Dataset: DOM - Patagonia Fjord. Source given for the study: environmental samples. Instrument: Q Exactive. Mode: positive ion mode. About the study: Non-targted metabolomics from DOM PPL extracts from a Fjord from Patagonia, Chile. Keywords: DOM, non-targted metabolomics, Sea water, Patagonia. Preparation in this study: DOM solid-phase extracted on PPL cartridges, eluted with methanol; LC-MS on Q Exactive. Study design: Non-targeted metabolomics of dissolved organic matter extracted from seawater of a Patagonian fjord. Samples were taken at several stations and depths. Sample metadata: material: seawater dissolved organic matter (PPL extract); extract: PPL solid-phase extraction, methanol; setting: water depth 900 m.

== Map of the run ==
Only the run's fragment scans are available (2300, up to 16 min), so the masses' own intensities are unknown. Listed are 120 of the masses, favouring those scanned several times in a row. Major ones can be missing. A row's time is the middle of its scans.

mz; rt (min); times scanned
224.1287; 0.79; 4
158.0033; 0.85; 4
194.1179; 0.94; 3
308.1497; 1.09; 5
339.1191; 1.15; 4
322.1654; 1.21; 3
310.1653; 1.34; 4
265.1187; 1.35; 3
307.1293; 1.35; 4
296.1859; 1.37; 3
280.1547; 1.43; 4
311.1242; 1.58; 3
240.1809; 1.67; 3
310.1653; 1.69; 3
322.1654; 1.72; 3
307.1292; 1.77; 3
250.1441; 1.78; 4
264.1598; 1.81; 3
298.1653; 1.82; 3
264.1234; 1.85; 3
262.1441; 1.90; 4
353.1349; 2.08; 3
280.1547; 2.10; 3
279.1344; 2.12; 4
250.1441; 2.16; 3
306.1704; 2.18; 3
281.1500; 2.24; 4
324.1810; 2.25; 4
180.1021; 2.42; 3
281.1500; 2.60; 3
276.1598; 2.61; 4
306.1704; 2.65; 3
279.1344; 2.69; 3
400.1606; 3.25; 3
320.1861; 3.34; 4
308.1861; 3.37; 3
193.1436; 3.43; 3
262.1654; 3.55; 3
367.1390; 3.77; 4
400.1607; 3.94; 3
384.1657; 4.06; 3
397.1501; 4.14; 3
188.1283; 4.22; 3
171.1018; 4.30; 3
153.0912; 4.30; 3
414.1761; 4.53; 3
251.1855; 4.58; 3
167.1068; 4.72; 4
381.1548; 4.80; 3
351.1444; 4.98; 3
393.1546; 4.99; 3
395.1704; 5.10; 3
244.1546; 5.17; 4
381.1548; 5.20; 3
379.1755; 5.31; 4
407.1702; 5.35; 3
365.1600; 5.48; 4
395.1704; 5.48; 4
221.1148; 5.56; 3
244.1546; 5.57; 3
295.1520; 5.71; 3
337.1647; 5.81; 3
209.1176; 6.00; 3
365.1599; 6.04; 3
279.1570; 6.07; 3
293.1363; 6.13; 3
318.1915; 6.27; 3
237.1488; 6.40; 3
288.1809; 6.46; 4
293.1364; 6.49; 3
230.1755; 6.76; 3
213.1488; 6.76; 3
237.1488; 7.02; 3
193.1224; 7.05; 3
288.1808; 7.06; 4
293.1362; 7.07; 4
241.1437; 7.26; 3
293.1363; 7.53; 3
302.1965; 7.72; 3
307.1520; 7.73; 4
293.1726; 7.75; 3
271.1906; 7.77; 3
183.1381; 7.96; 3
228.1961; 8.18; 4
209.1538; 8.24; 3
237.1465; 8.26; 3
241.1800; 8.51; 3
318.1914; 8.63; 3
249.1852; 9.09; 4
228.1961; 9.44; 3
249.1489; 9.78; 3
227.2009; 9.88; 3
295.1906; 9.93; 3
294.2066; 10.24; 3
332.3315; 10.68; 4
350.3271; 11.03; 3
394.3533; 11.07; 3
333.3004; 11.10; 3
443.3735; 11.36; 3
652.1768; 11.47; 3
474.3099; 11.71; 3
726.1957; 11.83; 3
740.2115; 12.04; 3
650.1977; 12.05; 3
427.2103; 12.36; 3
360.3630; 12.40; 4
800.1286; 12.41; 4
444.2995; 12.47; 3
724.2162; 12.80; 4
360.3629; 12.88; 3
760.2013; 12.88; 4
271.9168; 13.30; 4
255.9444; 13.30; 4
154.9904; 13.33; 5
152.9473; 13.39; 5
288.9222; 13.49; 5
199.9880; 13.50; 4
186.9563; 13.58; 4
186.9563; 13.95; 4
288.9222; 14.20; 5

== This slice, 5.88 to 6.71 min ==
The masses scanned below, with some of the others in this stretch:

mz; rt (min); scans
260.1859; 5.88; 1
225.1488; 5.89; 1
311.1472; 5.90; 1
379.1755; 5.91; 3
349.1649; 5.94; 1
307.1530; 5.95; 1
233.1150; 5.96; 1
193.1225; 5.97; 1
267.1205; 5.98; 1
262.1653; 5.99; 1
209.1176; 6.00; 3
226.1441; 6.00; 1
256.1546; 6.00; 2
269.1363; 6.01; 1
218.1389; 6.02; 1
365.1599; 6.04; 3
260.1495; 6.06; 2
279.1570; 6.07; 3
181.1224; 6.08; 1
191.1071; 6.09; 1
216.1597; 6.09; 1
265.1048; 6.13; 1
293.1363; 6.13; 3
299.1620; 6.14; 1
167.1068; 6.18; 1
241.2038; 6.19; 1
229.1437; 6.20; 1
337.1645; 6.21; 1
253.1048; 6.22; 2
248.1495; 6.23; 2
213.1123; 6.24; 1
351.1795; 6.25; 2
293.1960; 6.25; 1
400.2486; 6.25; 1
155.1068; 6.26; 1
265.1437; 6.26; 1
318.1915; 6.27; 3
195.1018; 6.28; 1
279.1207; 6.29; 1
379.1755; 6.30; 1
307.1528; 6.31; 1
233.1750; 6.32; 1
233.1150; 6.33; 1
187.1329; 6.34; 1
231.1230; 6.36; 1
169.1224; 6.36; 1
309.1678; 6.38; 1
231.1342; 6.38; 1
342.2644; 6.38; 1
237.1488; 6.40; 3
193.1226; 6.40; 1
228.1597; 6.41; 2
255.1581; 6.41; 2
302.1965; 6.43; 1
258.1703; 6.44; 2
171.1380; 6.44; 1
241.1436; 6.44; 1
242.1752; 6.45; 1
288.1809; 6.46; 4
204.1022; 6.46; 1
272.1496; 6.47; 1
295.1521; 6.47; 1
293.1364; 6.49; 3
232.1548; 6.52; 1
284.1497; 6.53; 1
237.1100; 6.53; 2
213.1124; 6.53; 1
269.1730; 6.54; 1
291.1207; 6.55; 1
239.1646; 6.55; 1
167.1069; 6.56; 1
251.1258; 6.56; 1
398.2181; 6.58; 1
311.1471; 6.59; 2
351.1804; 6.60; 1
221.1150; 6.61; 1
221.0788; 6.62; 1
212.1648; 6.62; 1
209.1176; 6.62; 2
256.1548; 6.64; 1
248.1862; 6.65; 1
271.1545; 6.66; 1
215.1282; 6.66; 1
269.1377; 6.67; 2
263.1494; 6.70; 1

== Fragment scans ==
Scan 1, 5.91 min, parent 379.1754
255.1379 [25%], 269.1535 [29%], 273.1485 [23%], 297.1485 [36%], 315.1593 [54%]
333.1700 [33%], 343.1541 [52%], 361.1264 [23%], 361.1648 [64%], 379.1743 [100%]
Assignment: C20H27O7+; most likely C20H26O7 as [M+H]+. No structure assigned.
Peaks: m/z 255.1379 C17H19O2+ | m/z 269.1535 C18H21O2+ | m/z 273.1485 C17H21O3+ | m/z 297.1485 C19H21O3+ | m/z 315.1593 C19H23O4+ (loss of CH2O2 + H2O) | m/z 333.1700 C19H25O5+ (loss of CH2O2) | m/z 343.1541 C20H23O5+ (loss of 2 H2O) | m/z 361.1648 C20H25O6+ (loss of H2O) | m/z 379.1743 precursor

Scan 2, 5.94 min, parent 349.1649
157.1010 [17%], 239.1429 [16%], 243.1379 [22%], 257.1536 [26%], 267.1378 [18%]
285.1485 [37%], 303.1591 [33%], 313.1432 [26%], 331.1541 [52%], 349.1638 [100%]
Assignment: Ion formula C19H25O6+; adduct and structure open.
Peaks: m/z 157.1010 C12H13+ | m/z 239.1429 C17H19O+ | m/z 243.1379 C16H19O2+ | m/z 257.1536 C17H21O2+ (loss of C2H4O4) | m/z 267.1378 C18H19O2+ | m/z 285.1485 C18H21O3+ (loss of CH2O2 + H2O) | m/z 303.1591 C18H23O4+ (loss of CH2O2) | m/z 313.1432 C19H21O4+ (loss of 2 H2O) | m/z 331.1541 C19H23O5+ (loss of H2O) | m/z 349.1638 precursor

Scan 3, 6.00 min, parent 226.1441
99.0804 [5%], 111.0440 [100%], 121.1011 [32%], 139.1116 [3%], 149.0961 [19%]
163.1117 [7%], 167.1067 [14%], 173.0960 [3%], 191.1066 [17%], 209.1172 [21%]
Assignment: Ion formula C12H20NO3+; adduct and structure open.
Peaks: m/z 99.0804 C6H11O+ | m/z 111.0440 C6H7O2+ | m/z 149.0961 C10H13O+ (loss of C2H7NO2) | m/z 163.1117 C11H15O+ (loss of CH5NO2) | m/z 167.1067 C10H15O2+ (loss of C2H5NO) | m/z 191.1066 C12H15O2+ (loss of H2O + NH3) | m/z 209.1172 C12H17O3+ (loss of NH3)

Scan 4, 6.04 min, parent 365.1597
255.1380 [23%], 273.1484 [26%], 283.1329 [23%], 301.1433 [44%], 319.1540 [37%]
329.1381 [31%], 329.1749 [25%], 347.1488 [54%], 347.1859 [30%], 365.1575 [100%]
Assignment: C19H25O7+; most likely C19H24O7 as [M+H]+. No structure assigned.
Peaks: m/z 255.1380 C17H19O2+ | m/z 273.1484 C17H21O3+ (loss of C2H4O4) | m/z 283.1329 C18H19O3+ | m/z 301.1433 C18H21O4+ (loss of CH2O2 + H2O) | m/z 319.1540 C18H23O5+ (loss of CH2O2) | m/z 329.1381 C19H21O5+ (loss of 2 H2O) | m/z 347.1488 C19H23O6+ (loss of H2O) | m/z 365.1575 precursor

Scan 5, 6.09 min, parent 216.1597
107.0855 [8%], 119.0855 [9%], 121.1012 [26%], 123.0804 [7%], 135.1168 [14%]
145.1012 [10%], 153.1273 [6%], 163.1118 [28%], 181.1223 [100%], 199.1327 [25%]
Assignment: C11H22NO3+; most likely C11H18O3 as [M+NH4]+. No structure assigned.
Structure candidates for C11H18O3 [M+NH4]+, most likely first: 5-(6-oxoheptyl)oxolan-2-one, CC(=O)CCCCCC1CCC(=O)O1 (30%) | undecane-2,5,10-trione, CC(=O)CCCCC(=O)CCC(C)=O (12%) | CC(=O)CCCCC1OC(=O)CC1C (in silico) (4%) | none of these (54%)
Peaks: m/z 107.0855 C8H11+ | m/z 119.0855 C9H11+ | m/z 135.1168 C10H15+ | m/z 145.1012 C11H13+ | m/z 153.1273 C10H17O+ (loss of CH5NO2) | m/z 163.1118 C11H15O+ (loss of 2 H2O + NH3) | m/z 181.1223 C11H17O2+ (loss of H2O + NH3) | m/z 199.1327 C11H19O3+ (loss of NH3)

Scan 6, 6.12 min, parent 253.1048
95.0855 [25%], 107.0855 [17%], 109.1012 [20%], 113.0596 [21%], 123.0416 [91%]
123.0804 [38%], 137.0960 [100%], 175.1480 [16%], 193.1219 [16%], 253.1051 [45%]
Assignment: C11H18NaO5+; most likely C11H18O5 as [M+Na]+. No structure assigned. This scan alone may not settle the call.
Peaks: m/z 95.0855 C7H11+ | m/z 107.0855 C8H11+ | m/z 109.1012 C8H13+ | m/z 113.0596 C6H9O2+ | m/z 123.0416 C5H8NaO2+ | m/z 137.0960 C9H13O+ | m/z 253.1051 precursor

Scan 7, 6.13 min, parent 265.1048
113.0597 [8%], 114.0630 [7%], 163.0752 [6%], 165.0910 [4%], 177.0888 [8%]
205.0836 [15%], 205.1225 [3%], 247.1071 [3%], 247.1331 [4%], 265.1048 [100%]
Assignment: C12H18NaO5+; most likely C12H18O5 as [M+Na]+. No structure assigned.
Peaks: m/z 113.0597 C6H9O2+ | m/z 163.0752 C10H11O2+ | m/z 165.0910 C10H13O2+ | m/z 177.0888 C9H14NaO2+ (loss of C3H4O3) | m/z 205.0836 C10H14NaO3+ (loss of C2H4O2) | m/z 265.1048 precursor

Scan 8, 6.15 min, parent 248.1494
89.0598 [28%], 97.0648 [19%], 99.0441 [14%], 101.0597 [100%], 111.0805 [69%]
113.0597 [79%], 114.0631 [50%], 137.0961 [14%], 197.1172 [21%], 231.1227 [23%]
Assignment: Elutes with scan 6, and the two masses fit one molecule, C11H18O5, as [M+Na]+ there and [M+NH4]+ here. That would make the ion C11H22NO5+.
Peaks: m/z 89.0598 C4H9O2+ | m/z 97.0648 C6H9O+ | m/z 99.0441 C5H7O2+ | m/z 101.0597 C5H9O2+ | m/z 111.0805 C7H11O+ | m/z 113.0597 C6H9O2+ | m/z 137.0961 C9H13O+ | m/z 231.1227 C11H19O5+ (loss of NH3)

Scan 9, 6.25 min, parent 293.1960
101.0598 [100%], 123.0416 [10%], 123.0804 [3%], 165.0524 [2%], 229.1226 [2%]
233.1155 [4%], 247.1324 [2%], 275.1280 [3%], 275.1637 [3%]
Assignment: C14H29O6+; most likely C14H28O6 as [M+H]+. No structure assigned. This scan alone may not settle the call.
Peaks: m/z 101.0598 C5H9O2+

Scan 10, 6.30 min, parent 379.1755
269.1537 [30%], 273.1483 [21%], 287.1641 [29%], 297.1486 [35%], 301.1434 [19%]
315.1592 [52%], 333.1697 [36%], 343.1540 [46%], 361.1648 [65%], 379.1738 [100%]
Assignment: C20H27O7+; most likely C20H26O7 as [M+H]+. No structure assigned.
Peaks: m/z 269.1537 C18H21O2+ | m/z 273.1483 C17H21O3+ | m/z 287.1641 C18H23O3+ (loss of C2H4O4) | m/z 297.1486 C19H21O3+ | m/z 301.1434 C18H21O4+ (loss of C2H6O3) | m/z 315.1592 C19H23O4+ (loss of CH2O2 + H2O) | m/z 333.1697 C19H25O5+ (loss of CH2O2) | m/z 343.1540 C20H23O5+ (loss of 2 H2O) | m/z 361.1648 C20H25O6+ (loss of H2O) | m/z 379.1738 precursor

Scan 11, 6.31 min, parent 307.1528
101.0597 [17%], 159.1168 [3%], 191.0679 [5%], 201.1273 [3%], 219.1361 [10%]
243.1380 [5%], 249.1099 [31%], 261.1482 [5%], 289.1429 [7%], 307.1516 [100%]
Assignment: Losses from the precursor: H2O to 289.1429, CH2O2 to 261.1482. By mass alone: 159.1168 C12H15+, 101.0597 C5H9O2+. Tentative formulas, best first: C15H24NaO5+, score 0.12. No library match.

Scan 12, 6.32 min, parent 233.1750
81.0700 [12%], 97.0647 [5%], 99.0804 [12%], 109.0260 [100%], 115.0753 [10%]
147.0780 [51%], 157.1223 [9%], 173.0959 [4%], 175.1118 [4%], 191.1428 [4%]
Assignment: Tentative composition C12H25O4+. This spectrum alone may not be enough to confirm it.

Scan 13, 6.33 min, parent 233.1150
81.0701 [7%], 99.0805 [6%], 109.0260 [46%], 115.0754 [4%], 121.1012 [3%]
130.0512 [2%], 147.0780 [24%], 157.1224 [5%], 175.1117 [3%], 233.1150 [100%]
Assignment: C12H18NaO3+; most likely C12H18O3 as [M+Na]+. No structure assigned.
Peaks: m/z 81.0701 C6H9+ | m/z 99.0805 C6H11O+ | m/z 109.0260 C4H6NaO2+ | m/z 115.0754 C6H11O2+ | m/z 147.0780 C8H12NaO+ (loss of C4H6O2) | m/z 157.1224 C9H17O2+ (loss of C3HNaO) | m/z 175.1117 C12H15O+ | m/z 233.1150 precursor

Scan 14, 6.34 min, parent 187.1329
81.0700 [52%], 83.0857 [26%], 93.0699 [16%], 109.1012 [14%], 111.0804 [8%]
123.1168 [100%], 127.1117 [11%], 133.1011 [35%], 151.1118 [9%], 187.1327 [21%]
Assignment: C10H19O3+; most likely C10H18O3 as [M+H]+. No structure assigned.
Peaks: m/z 81.0700 C6H9+ | m/z 83.0857 C6H11+ | m/z 93.0699 C7H9+ | m/z 109.1012 C8H13+ (loss of C2H6O3) | m/z 111.0804 C7H11O+ (loss of C3H8O2) | m/z 123.1168 C9H15+ (loss of CH2O2 + H2O) | m/z 127.1117 C8H15O+ (loss of C2H4O2) | m/z 133.1011 C10H13+ (loss of 3 H2O) | m/z 151.1118 C10H15O+ (loss of 2 H2O) | m/z 187.1327 precursor

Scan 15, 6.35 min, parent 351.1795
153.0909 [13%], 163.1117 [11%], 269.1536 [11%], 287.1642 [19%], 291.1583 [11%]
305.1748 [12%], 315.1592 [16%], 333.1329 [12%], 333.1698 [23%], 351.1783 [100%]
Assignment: C19H27O6+; most likely C19H26O6 as [M+H]+. No structure assigned.
Peaks: m/z 153.0909 C9H13O2+ | m/z 163.1117 C11H15O+ | m/z 269.1536 C18H21O2+ | m/z 287.1642 C18H23O3+ (loss of CH2O2 + H2O) | m/z 291.1583 C17H23O4+ (loss of C2H4O2) | m/z 305.1748 C18H25O4+ (loss of CH2O2) | m/z 315.1592 C19H23O4+ (loss of 2 H2O) | m/z 333.1698 C19H25O5+ (loss of H2O) | m/z 351.1783 precursor

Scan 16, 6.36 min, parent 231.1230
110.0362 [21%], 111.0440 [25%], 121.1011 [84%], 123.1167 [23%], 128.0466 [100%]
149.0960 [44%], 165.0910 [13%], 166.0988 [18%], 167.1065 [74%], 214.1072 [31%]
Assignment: Tentative composition C11H19O5+.
Peaks: m/z 110.0362 C6H6O2+• | m/z 111.0440 C6H7O2+ | m/z 123.1167 C9H15+ | m/z 149.0960 C10H13O+ | m/z 165.0910 C10H13O2+ | m/z 166.0988 C10H14O2+• | m/z 167.1065 C10H15O2+ (loss of CH2O2 + H2O)

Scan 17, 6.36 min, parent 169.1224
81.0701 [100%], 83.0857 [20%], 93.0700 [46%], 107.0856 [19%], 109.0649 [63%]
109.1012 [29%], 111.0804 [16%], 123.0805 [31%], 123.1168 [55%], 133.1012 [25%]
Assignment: Elutes with scan 14, and the two masses fit one molecule, C10H18O3, as [M+H]+ there and [M+H-H2O]+ here. That would make the ion C10H17O2+.
Peaks: m/z 81.0701 C6H9+ (loss of C4H8O2) | m/z 83.0857 C6H11+ (loss of C4H6O2) | m/z 93.0700 C7H9+ (loss of C3H8O2) | m/z 107.0856 C8H11+ (loss of C2H6O2) | m/z 109.0649 C7H9O+ (loss of C3H8O) | m/z 109.1012 C8H13+ (loss of C2H4O2) | m/z 111.0804 C7H11O+ (loss of C3H6O) | m/z 123.1168 C9H15+ (loss of CH2O2) | m/z 133.1012 C10H13+ (loss of 2 H2O)

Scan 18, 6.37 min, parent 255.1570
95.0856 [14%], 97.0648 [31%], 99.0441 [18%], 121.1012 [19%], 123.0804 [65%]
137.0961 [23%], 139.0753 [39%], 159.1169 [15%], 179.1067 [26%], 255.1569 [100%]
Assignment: Tentative composition C12H24NaO4+. This ion alone may not settle the call.
Peaks: m/z 95.0856 C7H11+ | m/z 97.0648 C6H9O+ | m/z 99.0441 C5H7O2+ | m/z 137.0961 C9H13O+ | m/z 139.0753 C8H11O2+ | m/z 159.1169 C12H15+ | m/z 255.1569 precursor

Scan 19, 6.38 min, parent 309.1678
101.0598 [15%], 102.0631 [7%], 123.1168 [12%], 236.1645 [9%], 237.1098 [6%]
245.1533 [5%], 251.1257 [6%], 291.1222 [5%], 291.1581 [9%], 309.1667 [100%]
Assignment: Losses from the precursor: H2O to 291.1581. By mass alone: 123.1168 C9H15+, 101.0598 C5H9O2+. No confident formula. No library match.

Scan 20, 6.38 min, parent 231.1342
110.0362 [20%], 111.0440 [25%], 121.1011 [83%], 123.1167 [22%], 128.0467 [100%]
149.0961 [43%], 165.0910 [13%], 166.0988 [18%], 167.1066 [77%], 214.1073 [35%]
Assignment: C10H19N2O4+; most likely C10H15NO4 as [M+NH4]+. No structure assigned.
Peaks: m/z 110.0362 C6H6O2+• | m/z 111.0440 C6H7O2+ | m/z 123.1167 C9H15+ | m/z 214.1073 C10H16NO4+ (loss of NH3)

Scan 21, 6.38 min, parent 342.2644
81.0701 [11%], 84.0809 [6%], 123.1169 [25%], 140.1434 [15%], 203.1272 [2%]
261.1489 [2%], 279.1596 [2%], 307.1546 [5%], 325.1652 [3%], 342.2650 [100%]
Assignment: Ion formula C19H36NO4+; adduct and structure open. Class: Fatty Acyls.
Peaks: m/z 81.0701 C6H9+ | m/z 84.0809 C5H10N+ | m/z 123.1169 C9H15+ | m/z 140.1434 C9H18N+ | m/z 203.1272 C10H19O4+ | m/z 342.2650 precursor

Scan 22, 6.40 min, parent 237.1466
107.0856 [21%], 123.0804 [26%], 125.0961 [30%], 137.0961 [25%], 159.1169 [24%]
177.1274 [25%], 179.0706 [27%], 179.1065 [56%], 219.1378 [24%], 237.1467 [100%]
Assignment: Tentative composition C12H22NaO3+. This spectrum alone may not be enough to confirm it.
Peaks: m/z 107.0856 C8H11+ | m/z 125.0961 C8H13O+ | m/z 137.0961 C9H13O+ | m/z 159.1169 C12H15+ | m/z 177.1274 C12H17O+ | m/z 237.1467 precursor

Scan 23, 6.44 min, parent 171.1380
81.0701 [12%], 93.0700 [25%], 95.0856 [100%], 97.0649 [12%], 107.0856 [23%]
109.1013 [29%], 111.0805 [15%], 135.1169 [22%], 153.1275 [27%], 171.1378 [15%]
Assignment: C10H19O2+; most likely C10H18O2 as [M+H]+. No structure assigned.
Structure candidates for C10H18O2 [M+H]+, most likely first: 3-propan-2-ylheptane-2,6-dione, CC(=O)CCC(C(C)=O)C(C)C (21%) | delta-Decalactone, CCCCCC1CCCC(=O)O1 (8%) | decane-2,9-dione, CC(=O)CCCCCCC(C)=O (4%) | none of these (67%)
Peaks: m/z 81.0701 C6H9+ (loss of C4H10O2) | m/z 93.0700 C7H9+ | m/z 95.0856 C7H11+ (loss of C3H8O2) | m/z 97.0649 C6H9O+ (loss of C4H10O) | m/z 107.0856 C8H11+ | m/z 109.1013 C8H13+ (loss of C2H6O2) | m/z 111.0805 C7H11O+ (loss of C3H8O) | m/z 135.1169 C10H15+ (loss of 2 H2O) | m/z 153.1275 C10H17O+ (loss of H2O) | m/z 171.1378 precursor

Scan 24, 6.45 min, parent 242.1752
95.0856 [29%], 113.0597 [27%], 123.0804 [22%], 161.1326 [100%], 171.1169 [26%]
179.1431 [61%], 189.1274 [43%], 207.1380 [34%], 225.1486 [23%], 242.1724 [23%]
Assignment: Ion formula C13H24NO3+; adduct and structure open.
Peaks: m/z 95.0856 C7H11+ | m/z 113.0597 C6H9O2+ | m/z 161.1326 C12H17+ | m/z 171.1169 C13H15+ | m/z 179.1431 C12H19O+ (loss of CH5NO2) | m/z 189.1274 C13H17O+ (loss of 2 H2O + NH3) | m/z 207.1380 C13H19O2+ (loss of H2O + NH3) | m/z 225.1486 C13H21O3+ (loss of NH3) | m/z 242.1724 precursor

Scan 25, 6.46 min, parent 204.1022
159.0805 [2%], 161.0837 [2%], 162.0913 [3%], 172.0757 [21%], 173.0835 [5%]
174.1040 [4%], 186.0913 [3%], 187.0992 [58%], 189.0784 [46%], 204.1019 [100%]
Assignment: Ion formula C12H14NO2+; adduct and structure open.
Peaks: m/z 162.0913 C10H12NO+ (loss of C2H2O) | m/z 172.0757 C11H10NO+ (loss of CH4O) | m/z 186.0913 C12H12NO+ (loss of H2O) | m/z 187.0992 C12H13NO+• | m/z 189.0784 C11H11NO2+• | m/z 204.1019 precursor

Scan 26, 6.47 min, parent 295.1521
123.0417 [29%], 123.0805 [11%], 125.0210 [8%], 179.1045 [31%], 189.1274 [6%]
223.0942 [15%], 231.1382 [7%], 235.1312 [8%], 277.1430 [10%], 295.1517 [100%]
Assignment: C14H24NaO5+; most likely C14H24O5 as [M+Na]+. No structure assigned. This ion alone may not settle the call.
Peaks: m/z 123.0417 C5H8NaO2+ | m/z 125.0210 C4H6NaO3+ | m/z 179.1045 C9H16NaO2+ | m/z 189.1274 C13H17O+ | m/z 223.0942 C10H16NaO4+ (loss of C4H8O) | m/z 235.1312 C12H20NaO3+ (loss of C2H4O2) | m/z 295.1517 precursor

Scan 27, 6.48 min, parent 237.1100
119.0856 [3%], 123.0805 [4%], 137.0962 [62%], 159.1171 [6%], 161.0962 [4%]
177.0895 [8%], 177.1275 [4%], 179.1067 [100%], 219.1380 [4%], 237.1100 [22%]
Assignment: Tentative composition C11H18NaO4+.
Peaks: m/z 137.0962 C9H13O+ | m/z 177.0895 C9H14NaO2+ (loss of C2H4O2) | m/z 179.1067 C11H15O2+ | m/z 237.1100 precursor

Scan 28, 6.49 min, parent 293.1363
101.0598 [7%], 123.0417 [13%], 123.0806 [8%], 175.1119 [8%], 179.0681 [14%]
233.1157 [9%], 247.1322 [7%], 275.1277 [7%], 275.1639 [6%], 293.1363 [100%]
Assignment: Tentative composition C14H22NaO5+.
Peaks: m/z 101.0598 C5H9O2+ | m/z 123.0417 C5H8NaO2+ | m/z 175.1119 C12H15O+ | m/z 179.0681 C8H12NaO3+ | m/z 233.1157 C12H18NaO3+ (loss of C2H4O2) | m/z 293.1363 precursor

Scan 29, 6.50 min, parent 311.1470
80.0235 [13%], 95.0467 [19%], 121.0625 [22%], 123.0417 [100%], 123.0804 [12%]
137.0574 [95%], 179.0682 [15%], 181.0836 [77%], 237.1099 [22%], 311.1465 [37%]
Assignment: Tentative composition C14H24NaO6+. This ion alone may not settle the call.
Peaks: m/z 95.0467 C4H8NaO+ | m/z 121.0625 C6H10NaO+ | m/z 123.0417 C5H8NaO2+ | m/z 137.0574 C6H10NaO2+ | m/z 179.0682 C8H12NaO3+ | m/z 181.0836 C8H14NaO3+ | m/z 237.1099 C11H18NaO4+ (loss of C3H6O2) | m/z 311.1465 precursor

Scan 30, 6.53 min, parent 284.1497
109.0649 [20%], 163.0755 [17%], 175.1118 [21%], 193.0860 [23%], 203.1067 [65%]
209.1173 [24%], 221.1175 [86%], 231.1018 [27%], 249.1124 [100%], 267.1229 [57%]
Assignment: C14H22NO5+; most likely C14H18O5 as [M+NH4]+. No structure assigned.
Peaks: m/z 109.0649 C7H9O+ | m/z 163.0755 C10H11O2+ | m/z 175.1118 C12H15O+ | m/z 193.0860 C11H13O3+ (loss of C3H9NO2) | m/z 203.1067 C13H15O2+ | m/z 209.1173 C12H17O3+ (loss of C2H5NO2) | m/z 221.1175 C13H17O3+ (loss of CH5NO2) | m/z 231.1018 C14H15O3+ (loss of 2 H2O + NH3) | m/z 249.1124 C14H17O4+ (loss of H2O + NH3) | m/z 267.1229 C14H19O5+ (loss of NH3)

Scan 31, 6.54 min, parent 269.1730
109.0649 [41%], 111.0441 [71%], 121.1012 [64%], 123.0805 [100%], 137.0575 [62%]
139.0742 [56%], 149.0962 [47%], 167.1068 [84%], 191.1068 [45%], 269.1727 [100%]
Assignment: By mass alone: 167.1068 C10H15O2+, 149.0962 C10H13O+, 111.0441 C6H7O2+, 109.0649 C7H9O+. Tentative formulas, best first: C13H26NaO4+, score 0.10. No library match.

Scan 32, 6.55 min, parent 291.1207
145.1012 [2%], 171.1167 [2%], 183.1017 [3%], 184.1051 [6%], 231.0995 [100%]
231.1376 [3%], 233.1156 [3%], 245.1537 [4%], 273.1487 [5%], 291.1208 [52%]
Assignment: C14H20NaO5+; most likely C14H20O5 as [M+Na]+. No structure assigned.
Peaks: m/z 231.0995 C12H16NaO3+ (loss of C2H4O2) | m/z 291.1208 precursor

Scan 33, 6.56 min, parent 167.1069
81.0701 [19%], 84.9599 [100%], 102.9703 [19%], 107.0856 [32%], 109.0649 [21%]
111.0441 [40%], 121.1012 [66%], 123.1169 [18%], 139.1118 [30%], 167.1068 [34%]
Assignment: Ion formula C10H15O2+; adduct and structure open.
Peaks: m/z 81.0701 C6H9+ (loss of C4H6O2) | m/z 107.0856 C8H11+ (loss of C2H4O2) | m/z 109.0649 C7H9O+ (loss of C3H6O) | m/z 111.0441 C6H7O2+ (loss of C4H8) | m/z 123.1169 C9H15+ (loss of CO2) | m/z 139.1118 C9H15O+ (loss of CO) | m/z 167.1068 precursor

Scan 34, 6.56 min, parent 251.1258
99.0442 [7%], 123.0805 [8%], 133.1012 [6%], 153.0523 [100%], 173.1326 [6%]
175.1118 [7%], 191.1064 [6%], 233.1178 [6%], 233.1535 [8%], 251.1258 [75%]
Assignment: C12H20NaO4+; most likely C12H20O4 as [M+Na]+. No structure assigned.
Peaks: m/z 99.0442 C5H7O2+ | m/z 133.1012 C10H13+ | m/z 153.0523 C6H10NaO3+ (loss of C6H10O) | m/z 175.1118 C12H15O+ | m/z 191.1064 C12H15O2+ | m/z 251.1258 precursor

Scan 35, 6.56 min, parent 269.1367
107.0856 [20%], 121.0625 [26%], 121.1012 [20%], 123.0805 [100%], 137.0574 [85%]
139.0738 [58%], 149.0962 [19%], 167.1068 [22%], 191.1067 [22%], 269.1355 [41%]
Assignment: Tentative composition C12H22NaO5+. This ion alone may not settle the call.
Peaks: m/z 107.0856 C8H11+ | m/z 121.0625 C6H10NaO+ | m/z 137.0574 C6H10NaO2+ | m/z 139.0738 C6H12NaO2+ | m/z 149.0962 C10H13O+ | m/z 167.1068 C10H15O2+ | m/z 191.1067 C12H15O2+ | m/z 269.1355 precursor

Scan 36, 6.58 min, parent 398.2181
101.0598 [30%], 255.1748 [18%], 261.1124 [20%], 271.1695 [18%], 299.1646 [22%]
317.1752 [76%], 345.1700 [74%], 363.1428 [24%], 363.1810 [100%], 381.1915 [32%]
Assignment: C20H32NO7+; most likely C20H28O7 as [M+NH4]+. No structure assigned.
Peaks: m/z 101.0598 C5H9O2+ | m/z 255.1748 C18H23O+ | m/z 271.1695 C18H23O2+ | m/z 299.1646 C19H23O3+ | m/z 317.1752 C19H25O4+ | m/z 345.1700 C20H25O5+ (loss of 2 H2O + NH3) | m/z 363.1810 C20H27O6+ (loss of H2O + NH3) | m/z 381.1915 C20H29O7+ (loss of NH3)

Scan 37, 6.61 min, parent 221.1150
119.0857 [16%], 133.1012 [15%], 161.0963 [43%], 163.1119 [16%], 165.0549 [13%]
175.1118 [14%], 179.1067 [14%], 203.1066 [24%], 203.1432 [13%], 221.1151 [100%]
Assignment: Tentative composition C11H18NaO3+. This spectrum alone may not be enough to confirm it.
Peaks: m/z 119.0857 C9H11+ | m/z 133.1012 C10H13+ | m/z 161.0963 C11H13O+ | m/z 163.1119 C11H15O+ | m/z 179.1067 C11H15O2+ | m/z 221.1151 precursor

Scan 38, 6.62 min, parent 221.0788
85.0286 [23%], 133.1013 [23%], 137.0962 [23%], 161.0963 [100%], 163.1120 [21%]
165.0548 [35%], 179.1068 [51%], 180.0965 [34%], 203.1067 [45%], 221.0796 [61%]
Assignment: C10H14NaO4+; most likely C10H14O4 as [M+Na]+. No structure assigned.

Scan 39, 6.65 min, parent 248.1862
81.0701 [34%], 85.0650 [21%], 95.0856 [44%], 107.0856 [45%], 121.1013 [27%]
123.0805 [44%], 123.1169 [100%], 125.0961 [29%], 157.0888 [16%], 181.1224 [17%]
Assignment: C12H26NO4+; most likely C12H22O4 as [M+NH4]+. No structure assigned.
Peaks: m/z 81.0701 C6H9+ | m/z 85.0650 C5H9O+ | m/z 95.0856 C7H11+ | m/z 107.0856 C8H11+ | m/z 123.1169 C9H15+ | m/z 125.0961 C8H13O+ | m/z 181.1224 C11H17O2+

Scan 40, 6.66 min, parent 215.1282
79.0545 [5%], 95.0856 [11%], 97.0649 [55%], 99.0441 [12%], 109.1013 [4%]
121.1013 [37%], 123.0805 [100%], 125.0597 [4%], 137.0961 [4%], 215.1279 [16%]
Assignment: C11H19O4+; most likely C11H18O4 as [M+H]+. No structure assigned.
Peaks: m/z 79.0545 C6H7+ | m/z 95.0856 C7H11+ | m/z 97.0649 C6H9O+ | m/z 99.0441 C5H7O2+ | m/z 109.1013 C8H13+ | m/z 137.0961 C9H13O+ (loss of C2H6O3) | m/z 215.1279 precursor

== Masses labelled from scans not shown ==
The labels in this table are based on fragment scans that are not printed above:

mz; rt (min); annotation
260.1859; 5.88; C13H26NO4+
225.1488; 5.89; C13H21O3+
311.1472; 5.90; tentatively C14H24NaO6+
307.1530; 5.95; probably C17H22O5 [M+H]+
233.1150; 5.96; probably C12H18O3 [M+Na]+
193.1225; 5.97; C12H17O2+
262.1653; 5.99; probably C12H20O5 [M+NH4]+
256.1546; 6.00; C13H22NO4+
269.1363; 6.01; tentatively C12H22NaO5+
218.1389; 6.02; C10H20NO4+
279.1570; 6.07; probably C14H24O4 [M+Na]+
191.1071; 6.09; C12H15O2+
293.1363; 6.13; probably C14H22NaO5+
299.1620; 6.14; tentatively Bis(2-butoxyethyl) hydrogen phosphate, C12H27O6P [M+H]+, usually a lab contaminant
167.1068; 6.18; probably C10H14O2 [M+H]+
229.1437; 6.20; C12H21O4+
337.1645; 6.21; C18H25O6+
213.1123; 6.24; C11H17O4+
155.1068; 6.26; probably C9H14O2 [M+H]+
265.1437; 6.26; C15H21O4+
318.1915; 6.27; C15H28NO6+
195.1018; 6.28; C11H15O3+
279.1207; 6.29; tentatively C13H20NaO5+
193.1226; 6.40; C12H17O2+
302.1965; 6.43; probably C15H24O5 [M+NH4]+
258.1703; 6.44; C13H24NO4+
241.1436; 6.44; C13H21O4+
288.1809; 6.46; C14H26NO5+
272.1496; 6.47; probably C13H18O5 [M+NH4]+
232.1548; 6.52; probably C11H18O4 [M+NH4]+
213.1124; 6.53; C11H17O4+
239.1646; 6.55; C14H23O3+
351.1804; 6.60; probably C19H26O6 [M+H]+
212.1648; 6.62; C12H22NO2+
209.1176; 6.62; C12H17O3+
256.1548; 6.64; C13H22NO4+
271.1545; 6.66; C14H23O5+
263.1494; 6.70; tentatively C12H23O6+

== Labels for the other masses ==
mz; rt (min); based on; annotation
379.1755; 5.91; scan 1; probably C20H26O7 [M+H]+
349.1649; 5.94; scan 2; C19H25O6+
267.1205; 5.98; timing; probably [M+Na]+ of the molecule that gives 262.1653 (C12H20O5)
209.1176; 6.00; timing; probably [M+H-2H2O]+ of the molecule that gives 262.1653 (C12H20O5)
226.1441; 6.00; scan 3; C12H20NO3+
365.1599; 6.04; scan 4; probably C19H24O7 [M+H]+
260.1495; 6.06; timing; probably [M+NH4]+ of the molecule that gives 265.1048 (C12H18O5)
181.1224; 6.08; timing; probably [M+H-H2O]+ of the molecule that gives 216.1597 (C11H18O3)
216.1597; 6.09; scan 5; probably C11H18O3 [M+NH4]+
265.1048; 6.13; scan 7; probably C12H18O5 [M+Na]+
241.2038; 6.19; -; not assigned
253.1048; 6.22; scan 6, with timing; probably [M+Na]+ of the molecule that gives 248.1495 (C11H18O5)
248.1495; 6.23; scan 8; probably C11H18O5 [M+NH4]+
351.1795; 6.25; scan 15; probably C19H26O6 [M+H]+
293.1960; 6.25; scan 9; probably C14H28O6 [M+H]+
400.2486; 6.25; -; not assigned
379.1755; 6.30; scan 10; probably C20H26O7 [M+H]+
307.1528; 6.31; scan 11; not assigned
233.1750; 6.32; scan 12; tentatively C12H25O4+
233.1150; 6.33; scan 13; probably C12H18O3 [M+Na]+
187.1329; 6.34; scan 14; probably C10H18O3 [M+H]+
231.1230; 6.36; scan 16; tentatively C11H19O5+
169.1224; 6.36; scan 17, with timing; probably [M+H-H2O]+ of the molecule that gives 187.1329 (C10H18O3)
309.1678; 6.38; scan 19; not assigned
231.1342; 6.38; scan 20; probably C10H15NO4 [M+NH4]+
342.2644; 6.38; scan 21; C19H36NO4+
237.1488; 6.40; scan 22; tentatively C12H22NaO3+
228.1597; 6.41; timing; probably [M+NH4]+ of the molecule that gives 233.1150 (C12H18O3)
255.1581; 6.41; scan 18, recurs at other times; tentatively C12H24NaO4+ (perhaps background, or a peak's tail)
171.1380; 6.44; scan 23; probably C10H18O2 [M+H]+
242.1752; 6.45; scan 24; C13H24NO3+
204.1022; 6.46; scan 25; C12H14NO2+
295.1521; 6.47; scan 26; probably C14H24O5 [M+Na]+
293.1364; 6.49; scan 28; tentatively C14H22NaO5+
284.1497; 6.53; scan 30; probably C14H18O5 [M+NH4]+
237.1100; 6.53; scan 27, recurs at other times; tentatively C11H18NaO4+ (perhaps background, or a peak's tail)
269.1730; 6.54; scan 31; not assigned
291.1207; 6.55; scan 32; probably C14H20O5 [M+Na]+
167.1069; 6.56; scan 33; C10H15O2+
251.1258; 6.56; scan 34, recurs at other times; probably C12H20O4 [M+Na]+ (perhaps background, or a peak's tail)
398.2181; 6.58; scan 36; probably C20H28O7 [M+NH4]+
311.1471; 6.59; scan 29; tentatively C14H24NaO6+
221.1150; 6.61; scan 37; tentatively C11H18NaO3+
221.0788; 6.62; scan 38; probably C10H14O4 [M+Na]+
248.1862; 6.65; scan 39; probably C12H22O4 [M+NH4]+
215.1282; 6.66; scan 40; probably C11H18O4 [M+H]+
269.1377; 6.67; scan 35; tentatively C12H22NaO5+

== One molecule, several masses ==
- At 5.99 min, 3 masses probably come from one molecule, C12H20O5: 262.1653 [M+NH4]+, 267.1205 [M+Na]+ and 209.1176 [M+H-2H2O]+.
- At 6.09 min, 2 masses probably come from one molecule, C11H18O3: 216.1597 [M+NH4]+ and 181.1224 [M+H-H2O]+.
- At 6.13 min, 2 masses probably come from one molecule, C12H18O5: 265.1048 [M+Na]+ and 260.1495 [M+NH4]+.
- At 6.23 min, 2 masses probably come from one molecule, C11H18O5: 248.1495 [M+NH4]+ and 253.1048 [M+Na]+.
- At 6.33 min, 2 masses probably come from one molecule, C12H18O3: 233.1150 [M+Na]+ and 228.1597 [M+NH4]+.
- At 6.34 min, 2 masses probably come from one molecule, C10H18O3: 187.1329 [M+H]+ and 169.1224 [M+H-H2O]+.